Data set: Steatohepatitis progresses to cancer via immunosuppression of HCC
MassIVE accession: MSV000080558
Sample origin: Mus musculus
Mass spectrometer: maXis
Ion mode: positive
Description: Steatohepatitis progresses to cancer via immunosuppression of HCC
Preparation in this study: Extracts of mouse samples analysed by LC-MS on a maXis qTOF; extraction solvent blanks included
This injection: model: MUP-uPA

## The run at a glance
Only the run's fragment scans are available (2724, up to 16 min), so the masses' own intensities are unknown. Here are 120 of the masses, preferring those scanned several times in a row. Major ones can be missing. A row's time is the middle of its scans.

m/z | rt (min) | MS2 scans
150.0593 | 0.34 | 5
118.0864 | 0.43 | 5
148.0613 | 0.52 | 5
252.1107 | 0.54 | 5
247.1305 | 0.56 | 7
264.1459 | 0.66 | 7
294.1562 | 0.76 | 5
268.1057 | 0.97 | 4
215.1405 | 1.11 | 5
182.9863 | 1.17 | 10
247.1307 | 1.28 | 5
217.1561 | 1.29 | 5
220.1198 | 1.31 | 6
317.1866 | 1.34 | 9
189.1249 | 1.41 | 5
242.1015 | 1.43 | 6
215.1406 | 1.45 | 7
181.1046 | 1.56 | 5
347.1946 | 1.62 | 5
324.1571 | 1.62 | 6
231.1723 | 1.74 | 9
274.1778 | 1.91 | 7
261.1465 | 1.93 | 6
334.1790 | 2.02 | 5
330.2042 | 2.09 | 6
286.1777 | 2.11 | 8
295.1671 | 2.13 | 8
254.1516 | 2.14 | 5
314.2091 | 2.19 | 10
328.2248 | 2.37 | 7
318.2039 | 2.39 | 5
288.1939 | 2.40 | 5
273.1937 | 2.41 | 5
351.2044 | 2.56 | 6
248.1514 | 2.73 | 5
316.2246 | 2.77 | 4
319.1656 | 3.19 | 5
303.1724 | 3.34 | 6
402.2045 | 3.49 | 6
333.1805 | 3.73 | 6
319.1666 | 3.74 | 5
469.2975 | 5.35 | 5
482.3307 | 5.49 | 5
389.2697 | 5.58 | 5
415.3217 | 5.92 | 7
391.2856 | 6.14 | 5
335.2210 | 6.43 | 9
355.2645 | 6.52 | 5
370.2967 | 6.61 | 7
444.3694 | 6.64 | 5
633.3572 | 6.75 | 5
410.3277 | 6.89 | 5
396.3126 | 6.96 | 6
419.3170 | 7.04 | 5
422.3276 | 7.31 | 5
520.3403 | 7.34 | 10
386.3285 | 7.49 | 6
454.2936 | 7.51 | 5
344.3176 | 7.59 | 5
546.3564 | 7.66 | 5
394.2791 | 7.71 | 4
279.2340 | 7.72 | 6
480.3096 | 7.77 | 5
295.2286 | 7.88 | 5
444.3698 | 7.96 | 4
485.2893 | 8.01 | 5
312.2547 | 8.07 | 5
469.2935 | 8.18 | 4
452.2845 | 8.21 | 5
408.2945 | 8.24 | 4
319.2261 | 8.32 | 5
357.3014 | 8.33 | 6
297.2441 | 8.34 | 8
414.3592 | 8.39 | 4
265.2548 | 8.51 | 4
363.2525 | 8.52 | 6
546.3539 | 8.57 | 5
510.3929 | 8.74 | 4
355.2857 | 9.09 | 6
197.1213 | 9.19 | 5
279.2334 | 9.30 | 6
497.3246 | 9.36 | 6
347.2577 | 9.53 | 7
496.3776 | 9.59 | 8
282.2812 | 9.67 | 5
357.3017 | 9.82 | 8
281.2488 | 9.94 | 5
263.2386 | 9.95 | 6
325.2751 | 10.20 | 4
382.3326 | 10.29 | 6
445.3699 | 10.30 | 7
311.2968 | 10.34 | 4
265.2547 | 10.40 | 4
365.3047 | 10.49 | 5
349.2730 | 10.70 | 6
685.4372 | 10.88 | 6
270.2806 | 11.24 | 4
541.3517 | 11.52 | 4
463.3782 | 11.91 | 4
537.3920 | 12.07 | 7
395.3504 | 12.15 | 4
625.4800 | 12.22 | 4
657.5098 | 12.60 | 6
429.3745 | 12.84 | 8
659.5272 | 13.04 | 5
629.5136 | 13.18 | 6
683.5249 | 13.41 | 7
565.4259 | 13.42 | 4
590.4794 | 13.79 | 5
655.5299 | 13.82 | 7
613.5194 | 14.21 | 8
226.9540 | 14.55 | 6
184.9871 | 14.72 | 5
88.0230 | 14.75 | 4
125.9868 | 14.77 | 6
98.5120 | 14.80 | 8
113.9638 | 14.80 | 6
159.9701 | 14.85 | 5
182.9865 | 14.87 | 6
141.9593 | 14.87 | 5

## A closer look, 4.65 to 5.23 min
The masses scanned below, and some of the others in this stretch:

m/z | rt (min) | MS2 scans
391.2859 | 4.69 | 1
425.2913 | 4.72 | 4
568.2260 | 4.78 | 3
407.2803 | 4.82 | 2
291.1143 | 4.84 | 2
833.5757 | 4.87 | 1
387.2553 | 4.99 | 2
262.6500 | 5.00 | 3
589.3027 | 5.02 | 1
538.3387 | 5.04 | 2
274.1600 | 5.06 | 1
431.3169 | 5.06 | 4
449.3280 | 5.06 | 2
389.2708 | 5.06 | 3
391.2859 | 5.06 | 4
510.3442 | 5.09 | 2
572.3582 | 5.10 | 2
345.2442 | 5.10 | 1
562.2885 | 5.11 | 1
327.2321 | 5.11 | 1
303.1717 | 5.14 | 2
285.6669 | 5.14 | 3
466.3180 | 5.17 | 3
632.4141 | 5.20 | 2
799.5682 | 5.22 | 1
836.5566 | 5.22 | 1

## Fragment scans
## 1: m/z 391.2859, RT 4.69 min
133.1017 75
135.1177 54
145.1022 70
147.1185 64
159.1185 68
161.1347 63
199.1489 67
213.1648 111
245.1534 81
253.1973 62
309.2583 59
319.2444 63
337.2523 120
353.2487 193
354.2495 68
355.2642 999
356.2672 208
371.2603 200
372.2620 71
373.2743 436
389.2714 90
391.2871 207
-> The ion is C24H39O4+. Class: Steroids and steroid derivatives.
Fragment ions:
133.1017 C10H13+
135.1177 C10H15+
145.1022 C11H13+
147.1185 C11H15+
159.1185 C12H15+
161.1347 C12H17+
199.1489 C15H19+
213.1648 C16H21+
245.1534 C16H21O2+
309.2583 C23H33+
319.2444 C24H31+
337.2523 C24H33O+
355.2642 C24H35O2+
373.2743 C24H37O3+
391.2871 C24H39O4+ precursor

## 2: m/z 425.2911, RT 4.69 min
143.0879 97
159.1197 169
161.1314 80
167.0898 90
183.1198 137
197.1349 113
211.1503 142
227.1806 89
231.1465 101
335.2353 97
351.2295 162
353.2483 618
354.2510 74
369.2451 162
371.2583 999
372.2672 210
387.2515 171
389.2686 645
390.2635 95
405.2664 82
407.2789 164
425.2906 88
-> C24H41O6+; most likely C24H40O6 as [M+H]+. No structure assigned. Class: Steroids and steroid derivatives.
Fragment ions:
161.1314 C12H17+
197.1349 C15H17+
211.1503 C16H19+
227.1806 C17H23+
335.2353 C24H31O+
353.2483 C24H33O2+
371.2583 C24H35O3+
389.2686 C24H37O4+
407.2789 C24H39O5+
425.2906 C24H41O6+ precursor

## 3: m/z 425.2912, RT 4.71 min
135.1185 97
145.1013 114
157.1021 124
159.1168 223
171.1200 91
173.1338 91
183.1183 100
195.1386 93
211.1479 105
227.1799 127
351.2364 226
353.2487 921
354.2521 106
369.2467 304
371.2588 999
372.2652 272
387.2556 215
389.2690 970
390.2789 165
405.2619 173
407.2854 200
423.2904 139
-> C24H41O6+; most likely C24H40O6 as [M+H]+. No structure assigned. Class: Steroids and steroid derivatives.
Fragment ions:
135.1185 C10H15+
145.1013 C11H13+
157.1021 C12H13+
159.1168 C12H15+
173.1338 C13H17+
183.1183 C14H15+
195.1386 C12H19O2+
211.1479 C16H19+
227.1799 C17H23+
353.2487 C24H33O2+
371.2588 C24H35O3+
389.2690 C24H37O4+

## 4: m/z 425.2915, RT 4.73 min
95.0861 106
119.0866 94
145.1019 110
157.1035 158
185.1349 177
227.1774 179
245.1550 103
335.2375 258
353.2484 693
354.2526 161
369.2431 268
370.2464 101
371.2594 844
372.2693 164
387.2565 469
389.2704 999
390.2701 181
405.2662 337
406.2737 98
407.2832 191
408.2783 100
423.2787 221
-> The ion is C24H41O6+.
Fragment ions:
95.0861 C7H11+
119.0866 C9H11+
145.1019 C11H13+
157.1035 C12H13+
185.1349 C14H17+
227.1774 C17H23+
335.2375 C24H31O+
353.2484 C24H33O2+
371.2594 C24H35O3+
389.2704 C24H37O4+
407.2832 C24H39O5+

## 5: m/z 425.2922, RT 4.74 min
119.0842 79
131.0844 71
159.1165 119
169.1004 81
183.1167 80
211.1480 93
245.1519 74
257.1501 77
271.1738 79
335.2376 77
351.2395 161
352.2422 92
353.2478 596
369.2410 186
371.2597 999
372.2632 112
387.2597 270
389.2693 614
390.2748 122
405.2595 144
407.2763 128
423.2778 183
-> C24H41O6+; most likely C24H40O6 as [M+H]+. No structure assigned. Class: Steroids and steroid derivatives.
Fragment ions:
119.0842 C9H11+
131.0844 C10H11+
159.1165 C12H15+
169.1004 C13H13+
183.1167 C14H15+
211.1480 C16H19+
335.2376 C24H31O+
353.2478 C24H33O2+
371.2597 C24H35O3+
389.2693 C24H37O4+
407.2763 C24H39O5+

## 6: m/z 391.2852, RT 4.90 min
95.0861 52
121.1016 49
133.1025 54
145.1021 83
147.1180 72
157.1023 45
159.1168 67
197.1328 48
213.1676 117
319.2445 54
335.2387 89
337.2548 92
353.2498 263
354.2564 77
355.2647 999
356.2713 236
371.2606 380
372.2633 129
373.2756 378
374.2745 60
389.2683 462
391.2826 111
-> The ion is C24H39O4+. Class: Steroids and steroid derivatives.
Fragment ions:
95.0861 C7H11+
121.1016 C9H13+
133.1025 C10H13+
145.1021 C11H13+
147.1180 C11H15+
157.1023 C12H13+
159.1168 C12H15+
197.1328 C15H17+
319.2445 C24H31+
337.2548 C24H33O+
355.2647 C24H35O2+
373.2756 C24H37O3+
391.2826 C24H39O4+ precursor

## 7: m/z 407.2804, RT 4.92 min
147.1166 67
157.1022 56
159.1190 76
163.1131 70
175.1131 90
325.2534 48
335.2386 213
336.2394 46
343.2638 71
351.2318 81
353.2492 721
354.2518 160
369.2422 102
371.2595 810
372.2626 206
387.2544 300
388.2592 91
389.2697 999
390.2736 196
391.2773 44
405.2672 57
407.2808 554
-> The ion is C24H39O5+. Class: Steroids and steroid derivatives.
Fragment ions:
147.1166 C11H15+
157.1022 C12H13+
159.1190 C12H15+
163.1131 C11H15O+
175.1131 C12H15O+
325.2534 C23H33O+
335.2386 C24H31O+
343.2638 C23H35O2+
353.2492 C24H33O2+
371.2595 C24H35O3+
389.2697 C24H37O4+
407.2808 C24H39O5+ precursor

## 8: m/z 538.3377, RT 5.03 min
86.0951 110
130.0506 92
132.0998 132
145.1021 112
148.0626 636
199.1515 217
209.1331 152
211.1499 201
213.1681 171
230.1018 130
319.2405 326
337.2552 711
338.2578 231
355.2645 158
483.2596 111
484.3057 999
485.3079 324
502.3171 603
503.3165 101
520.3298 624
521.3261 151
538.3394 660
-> Level 3: C29H47NO8 | [M+H]+ | Glu-CA or isomer | CC(CCC(=O)NC(CCC(=O)O)C(=O)O)C1CCC2C3C(O)CC4CC(O)CCC4(C)C3CC(O)C12C Alternative with the same formula: Glu-aMCA (CC(CCC(=O)NC(CCC(=O)O)C(=O)O)C1CCC2C3C(O)C(O)C4CC(O)CCC4(C)C3CCC12C).
Fragment ions:
130.0506 C5H8NO3+
145.1021 C11H13+
148.0626 C5H10NO4+
209.1331 C16H17+
211.1499 C16H19+
230.1018 C10H16NO5+
355.2645 C24H35O2+
484.3057 C29H42NO5+
502.3171 C29H44NO6+
538.3394 C29H48NO8+ precursor

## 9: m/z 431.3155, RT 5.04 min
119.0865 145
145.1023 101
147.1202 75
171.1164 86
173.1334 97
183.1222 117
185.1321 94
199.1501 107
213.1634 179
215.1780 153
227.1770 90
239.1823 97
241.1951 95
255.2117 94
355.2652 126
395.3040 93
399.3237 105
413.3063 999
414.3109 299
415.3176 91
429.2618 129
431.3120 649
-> Ion formula probably C27H43O4+.
Fragment ions:
119.0865 C9H11+
145.1023 C11H13+
171.1164 C13H15+
173.1334 C13H17+
185.1321 C14H17+
199.1501 C15H19+
213.1634 C16H21+
215.1780 C16H23+
239.1823 C18H23+
241.1951 C18H25+
255.2117 C19H27+
355.2652 C24H35O2+
413.3063 C27H41O3+
431.3120 C27H43O4+ precursor

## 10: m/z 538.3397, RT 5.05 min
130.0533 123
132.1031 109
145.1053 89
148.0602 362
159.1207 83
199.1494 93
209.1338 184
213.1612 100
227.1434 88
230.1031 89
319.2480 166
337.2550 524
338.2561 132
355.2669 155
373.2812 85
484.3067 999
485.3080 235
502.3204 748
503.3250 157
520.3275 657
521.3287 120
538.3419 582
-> [M+H]+ of C29H47NO8. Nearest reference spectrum Glu-CA, CC(CCC(=O)NC(CCC(=O)O)C(=O)O)C1CCC2C3C(O)CC4CC(O)CCC4(C)C3CC(O)C12C; the fit is partial, so an isomer is as likely.
Fragment ions:
148.0602 C5H10NO4+
199.1494 C15H19+
209.1338 C16H17+
227.1434 C16H19O+
230.1031 C10H16NO5+
319.2480 C17H35O5+
484.3067 C29H42NO5+
502.3204 C29H44NO6+
520.3275 C29H46NO7+
538.3419 C29H48NO8+ precursor

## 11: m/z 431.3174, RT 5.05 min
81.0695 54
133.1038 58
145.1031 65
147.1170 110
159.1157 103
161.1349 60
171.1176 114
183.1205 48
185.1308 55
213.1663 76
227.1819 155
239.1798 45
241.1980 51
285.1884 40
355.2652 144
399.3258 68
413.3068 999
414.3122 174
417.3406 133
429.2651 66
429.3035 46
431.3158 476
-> The ion is C27H43O4+. Class: Steroids and steroid derivatives.
Fragment ions:
81.0695 C6H9+
145.1031 C11H13+
147.1170 C11H15+
159.1157 C12H15+
171.1176 C13H15+
185.1308 C14H17+
213.1663 C16H21+
227.1819 C17H23+
239.1798 C18H23+
241.1980 C18H25+
285.1884 C19H25O2+
355.2652 C24H35O2+
413.3068 C27H41O3+
431.3158 C27H43O4+ precursor

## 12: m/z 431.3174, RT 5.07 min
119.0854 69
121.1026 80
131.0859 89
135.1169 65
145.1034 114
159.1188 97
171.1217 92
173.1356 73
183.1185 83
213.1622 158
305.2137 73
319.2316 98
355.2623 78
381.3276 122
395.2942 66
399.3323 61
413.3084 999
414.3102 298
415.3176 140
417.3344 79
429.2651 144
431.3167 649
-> The ion is C27H43O4+.
Fragment ions:
119.0854 C9H11+
121.1026 C9H13+
131.0859 C10H11+
135.1169 C10H15+
145.1034 C11H13+
159.1188 C12H15+
183.1185 C14H15+
213.1622 C16H21+
305.2137 C19H29O3+
355.2623 C24H35O2+
395.2942 C27H39O2+
413.3084 C27H41O3+
431.3167 C27H43O4+ precursor

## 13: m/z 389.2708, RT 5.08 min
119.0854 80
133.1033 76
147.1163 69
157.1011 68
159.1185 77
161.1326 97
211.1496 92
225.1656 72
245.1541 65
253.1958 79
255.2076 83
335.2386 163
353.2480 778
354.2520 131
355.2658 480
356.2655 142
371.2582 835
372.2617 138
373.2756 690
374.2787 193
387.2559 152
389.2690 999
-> The ion is C24H37O4+. Class: Steroids and steroid derivatives.
Fragment ions:
119.0854 C9H11+
133.1033 C10H13+
147.1163 C11H15+
157.1011 C12H13+
159.1185 C12H15+
161.1326 C12H17+
211.1496 C16H19+
225.1656 C17H21+
245.1541 C16H21O2+
253.1958 C19H25+
335.2386 C24H31O+
353.2480 C24H33O2+
371.2582 C24H35O3+
389.2690 C24H37O4+ precursor

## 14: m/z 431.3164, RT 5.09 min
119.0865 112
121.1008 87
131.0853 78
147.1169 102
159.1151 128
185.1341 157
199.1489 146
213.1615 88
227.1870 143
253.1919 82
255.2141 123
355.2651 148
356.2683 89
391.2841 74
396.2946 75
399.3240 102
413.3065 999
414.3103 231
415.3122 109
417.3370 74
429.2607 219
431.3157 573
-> The ion is C27H43O4+.
Fragment ions:
119.0865 C9H11+
121.1008 C9H13+
131.0853 C10H11+
147.1169 C11H15+
185.1341 C14H17+
199.1489 C15H19+
255.2141 C19H27+
355.2651 C24H35O2+
391.2841 C24H39O4+
413.3065 C27H41O3+
431.3157 C27H43O4+ precursor

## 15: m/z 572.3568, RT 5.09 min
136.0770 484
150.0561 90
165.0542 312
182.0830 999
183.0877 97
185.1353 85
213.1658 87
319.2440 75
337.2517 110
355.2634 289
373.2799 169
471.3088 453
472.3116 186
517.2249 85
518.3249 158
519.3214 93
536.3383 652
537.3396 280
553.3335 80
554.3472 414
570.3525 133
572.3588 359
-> The ion is C33H50NO7+. This scan alone may not settle the call.
Fragment ions:
136.0770 C8H10NO+
150.0561 C8H8NO2+
165.0542 C9H9O3+
182.0830 C9H12NO3+
213.1658 C16H21+
319.2440 C24H31+
337.2517 C24H33O+
355.2634 C24H35O2+
471.3088 C29H43O5+
518.3249 C33H44NO4+
536.3383 C33H46NO5+
554.3472 C33H48NO6+
572.3588 C33H50NO7+ precursor

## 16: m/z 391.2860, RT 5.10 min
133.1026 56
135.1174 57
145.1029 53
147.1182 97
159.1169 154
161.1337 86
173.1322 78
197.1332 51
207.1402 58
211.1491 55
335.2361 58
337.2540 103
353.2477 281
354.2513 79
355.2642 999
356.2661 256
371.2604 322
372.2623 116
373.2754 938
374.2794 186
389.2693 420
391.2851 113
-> The ion is C24H39O4+.
Fragment ions:
133.1026 C10H13+
135.1174 C10H15+
145.1029 C11H13+
147.1182 C11H15+
159.1169 C12H15+
161.1337 C12H17+
173.1322 C13H17+
197.1332 C15H17+
207.1402 C13H19O2+
211.1491 C16H19+
337.2540 C24H33O+
355.2642 C24H35O2+
373.2754 C24H37O3+
391.2851 C24H39O4+ precursor

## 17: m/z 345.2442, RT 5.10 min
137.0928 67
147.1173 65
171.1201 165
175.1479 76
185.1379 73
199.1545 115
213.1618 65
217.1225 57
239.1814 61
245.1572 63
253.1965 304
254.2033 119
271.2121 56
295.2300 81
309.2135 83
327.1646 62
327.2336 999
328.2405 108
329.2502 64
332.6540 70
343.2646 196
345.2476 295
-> The ion is C22H33O3+.
Fragment ions:
147.1173 C11H15+
175.1479 C13H19+
213.1618 C16H21+
217.1225 C14H17O2+
239.1814 C18H23+
245.1572 C16H21O2+
253.1965 C19H25+
295.2300 C18H31O3+
327.2336 C22H31O2+

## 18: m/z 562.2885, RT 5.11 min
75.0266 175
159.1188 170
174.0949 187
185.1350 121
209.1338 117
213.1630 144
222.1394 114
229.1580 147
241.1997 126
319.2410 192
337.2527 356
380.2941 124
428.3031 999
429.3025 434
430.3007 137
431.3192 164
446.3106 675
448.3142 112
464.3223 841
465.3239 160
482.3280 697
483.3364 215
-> Ranked ion formulas (unconfirmed): C30H44NO7S+ 0.08.

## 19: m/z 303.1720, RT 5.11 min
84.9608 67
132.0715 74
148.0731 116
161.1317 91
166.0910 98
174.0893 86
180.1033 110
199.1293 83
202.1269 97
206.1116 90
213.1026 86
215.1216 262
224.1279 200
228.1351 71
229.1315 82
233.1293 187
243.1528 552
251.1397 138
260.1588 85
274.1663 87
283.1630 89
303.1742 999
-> C17H23N2O3+; most likely C17H22N2O3 as [M+H]+. No structure assigned. This scan alone may not settle the call.
Fragment ions:
161.1317 C12H17+
180.1033 C10H14NO2+
213.1026 C13H13N2O+
224.1279 C12H18NO3+
229.1315 C14H17N2O+
233.1293 C13H17N2O2+
243.1528 C15H19N2O+
251.1397 C13H19N2O3+
303.1742 C17H23N2O3+ precursor

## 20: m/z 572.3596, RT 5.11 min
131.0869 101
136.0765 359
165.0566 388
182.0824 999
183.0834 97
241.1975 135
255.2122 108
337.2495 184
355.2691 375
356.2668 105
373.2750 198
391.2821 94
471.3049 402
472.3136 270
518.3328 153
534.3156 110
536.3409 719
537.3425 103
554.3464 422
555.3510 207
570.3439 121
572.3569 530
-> [M+H]+ of C33H49NO7; probably Tyr-CA, CC(CCC(=O)NC(Cc1ccc(O)cc1)C(=O)O)C1CCC2C3C(O)CC4CC(O)CCC4(C)C3CC(O)C12C or a near isomer.
Fragment ions:
131.0869 C10H11+
136.0765 C8H10NO+
165.0566 C9H9O3+
182.0824 C9H12NO3+
241.1975 C18H25+
255.2122 C19H27+
337.2495 C24H33O+
373.2750 C24H37O3+
391.2821 C24H39O4+
518.3328 C33H44NO4+
536.3409 C33H46NO5+
554.3464 C33H48NO6+
572.3569 C33H50NO7+ precursor

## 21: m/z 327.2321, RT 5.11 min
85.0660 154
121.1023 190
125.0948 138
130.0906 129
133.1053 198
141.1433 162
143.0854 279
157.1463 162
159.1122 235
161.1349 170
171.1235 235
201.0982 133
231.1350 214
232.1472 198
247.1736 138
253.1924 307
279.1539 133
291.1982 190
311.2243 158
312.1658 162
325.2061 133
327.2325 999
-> The ion is C22H31O2+. This scan alone may not settle the call. Much of the strong signal is not assigned to this ion.

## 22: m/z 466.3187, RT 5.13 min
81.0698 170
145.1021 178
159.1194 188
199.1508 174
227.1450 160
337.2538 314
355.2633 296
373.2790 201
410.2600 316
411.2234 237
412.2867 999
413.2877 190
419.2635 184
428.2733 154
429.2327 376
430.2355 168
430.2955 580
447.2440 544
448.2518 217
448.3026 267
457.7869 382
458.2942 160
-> Tentatively glycocholic acid, CC(CCC(=O)NCC(=O)O)C1CCC2C3C(O)CC4CC(O)CCC4(C)C3CC(O)C12C or a related isomer (C26H43NO6, [M+H]+).
Ranked candidates for C26H43NO6 [M+H]+:
glycocholic acid, CC(CCC(=O)NCC(=O)O)C1CCC2C3C(O)CC4CC(O)CCC4(C)C3CC(O)C12C, p=0.09
glycohyocholic acid, CC(CCC(=O)NCC(=O)O)C1CCC2C3C(O)C(O)C4CC(O)CCC4(C)C3CCC12C, p=0.07
CC(CCC(=O)NCC(=O)O)C1CCC2C3CC(O)C4C(O)CCCC4(C)C3CC(O)C12C, p=0.06
CC(CCC(=O)O)C1CCC2C3C(O)CC4CC(OC(=O)CN)CCC4(C)C3CC(O)C12C, p=0.04
CC(CCC(=O)NCC(=O)O)C1CCC2C3(O)CCC4CC(O)CCC4(C)C3CC(O)C12C, p=0.04
something else, p=0.70
Fragment ions:
81.0698 C6H9+
145.1021 C11H13+
199.1508 C15H19+
227.1450 C16H19O+
337.2538 C24H33O+
355.2633 C24H35O2+
373.2790 C24H37O3+
412.2867 C26H38NO3+
430.2955 C26H40NO4+
448.3026 C26H42NO5+

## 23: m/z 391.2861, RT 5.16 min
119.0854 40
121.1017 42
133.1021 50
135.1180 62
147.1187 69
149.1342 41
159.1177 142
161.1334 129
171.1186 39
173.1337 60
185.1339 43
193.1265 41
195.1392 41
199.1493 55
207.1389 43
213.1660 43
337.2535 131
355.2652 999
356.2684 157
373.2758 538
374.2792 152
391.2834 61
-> The ion is C24H39O4+. Class: Steroids and steroid derivatives.
Fragment ions:
119.0854 C9H11+
121.1017 C9H13+
133.1021 C10H13+
135.1180 C10H15+
147.1187 C11H15+
149.1342 C11H17+
159.1177 C12H15+
161.1334 C12H17+
173.1337 C13H17+
185.1339 C14H17+
195.1392 C12H19O2+
199.1493 C15H19+
207.1389 C13H19O2+
213.1660 C16H21+
337.2535 C24H33O+
355.2652 C24H35O2+
373.2758 C24H37O3+
391.2834 C24H39O4+ precursor

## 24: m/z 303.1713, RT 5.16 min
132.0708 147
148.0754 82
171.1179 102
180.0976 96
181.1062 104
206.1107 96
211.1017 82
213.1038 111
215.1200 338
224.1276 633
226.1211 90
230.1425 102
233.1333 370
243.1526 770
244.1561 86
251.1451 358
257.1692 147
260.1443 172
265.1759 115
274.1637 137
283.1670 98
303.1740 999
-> C17H23N2O3+; most likely C17H22N2O3 as [M+H]+. No structure assigned. This scan alone may not settle the call.
Fragment ions:
148.0754 C9H10NO+
171.1179 C13H15+
213.1038 C13H13N2O+
215.1200 C13H15N2O+
224.1276 C12H18NO3+
226.1211 C15H16NO+
243.1526 C15H19N2O+
303.1740 C17H23N2O3+ precursor

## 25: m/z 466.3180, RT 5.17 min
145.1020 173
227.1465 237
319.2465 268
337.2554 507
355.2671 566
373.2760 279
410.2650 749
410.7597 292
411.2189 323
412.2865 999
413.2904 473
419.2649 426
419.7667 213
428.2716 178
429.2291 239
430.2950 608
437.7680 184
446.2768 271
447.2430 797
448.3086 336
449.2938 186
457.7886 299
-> The ion is C26H44NO6+. Class: Steroids and steroid derivatives.
Fragment ions:
145.1020 C11H13+
355.2671 C24H35O2+
373.2760 C24H37O3+
412.2865 C26H38NO3+
430.2950 C26H40NO4+
448.3086 C26H42NO5+
449.2938 C26H41O6+

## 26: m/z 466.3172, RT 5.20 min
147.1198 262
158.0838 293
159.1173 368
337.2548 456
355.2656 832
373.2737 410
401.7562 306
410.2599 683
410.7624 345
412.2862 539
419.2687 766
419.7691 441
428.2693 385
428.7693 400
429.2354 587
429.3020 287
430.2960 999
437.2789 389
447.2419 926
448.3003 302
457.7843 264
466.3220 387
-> Ion formula probably C26H44NO6+.

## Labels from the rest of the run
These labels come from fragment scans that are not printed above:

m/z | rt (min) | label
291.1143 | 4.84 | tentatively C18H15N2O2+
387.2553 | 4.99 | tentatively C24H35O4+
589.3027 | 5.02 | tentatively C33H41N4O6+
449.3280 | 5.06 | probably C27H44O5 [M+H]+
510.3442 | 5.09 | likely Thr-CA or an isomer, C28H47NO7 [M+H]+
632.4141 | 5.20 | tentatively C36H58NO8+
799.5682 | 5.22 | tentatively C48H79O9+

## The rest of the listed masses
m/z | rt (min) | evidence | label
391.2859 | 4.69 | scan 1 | C24H39O4+
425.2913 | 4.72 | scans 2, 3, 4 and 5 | probably C24H40O6 [M+H]+
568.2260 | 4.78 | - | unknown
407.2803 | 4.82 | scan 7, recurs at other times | C24H39O5+ (perhaps background, or a peak's tail)
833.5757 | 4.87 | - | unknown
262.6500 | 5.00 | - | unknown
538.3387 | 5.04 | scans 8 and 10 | tentatively Glu-CA or an isomer, C29H47NO8 [M+H]+
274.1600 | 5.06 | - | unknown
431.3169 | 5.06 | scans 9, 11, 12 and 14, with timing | probably [M+H-H2O]+ of the molecule that gives 449.3280 (C27H44O5)
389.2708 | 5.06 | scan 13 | C24H37O4+
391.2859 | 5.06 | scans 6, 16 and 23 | C24H39O4+
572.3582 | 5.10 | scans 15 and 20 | likely Tyr-CA or an isomer, C33H49NO7 [M+H]+
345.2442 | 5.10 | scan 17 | C22H33O3+
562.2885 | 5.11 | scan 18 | unknown
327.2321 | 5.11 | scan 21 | probably C22H31O2+ (the spectrum may be mixed)
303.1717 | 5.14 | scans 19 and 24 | probably C17H22N2O3 [M+H]+
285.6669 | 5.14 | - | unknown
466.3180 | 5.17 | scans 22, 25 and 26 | tentatively glycocholic acid or an isomer, C26H43NO6 [M+H]+
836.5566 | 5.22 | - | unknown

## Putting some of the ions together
- At 5.06 min, 2 masses probably come from one molecule, C27H44O5: 449.3280 [M+H]+ and 431.3169 [M+H-H2O]+.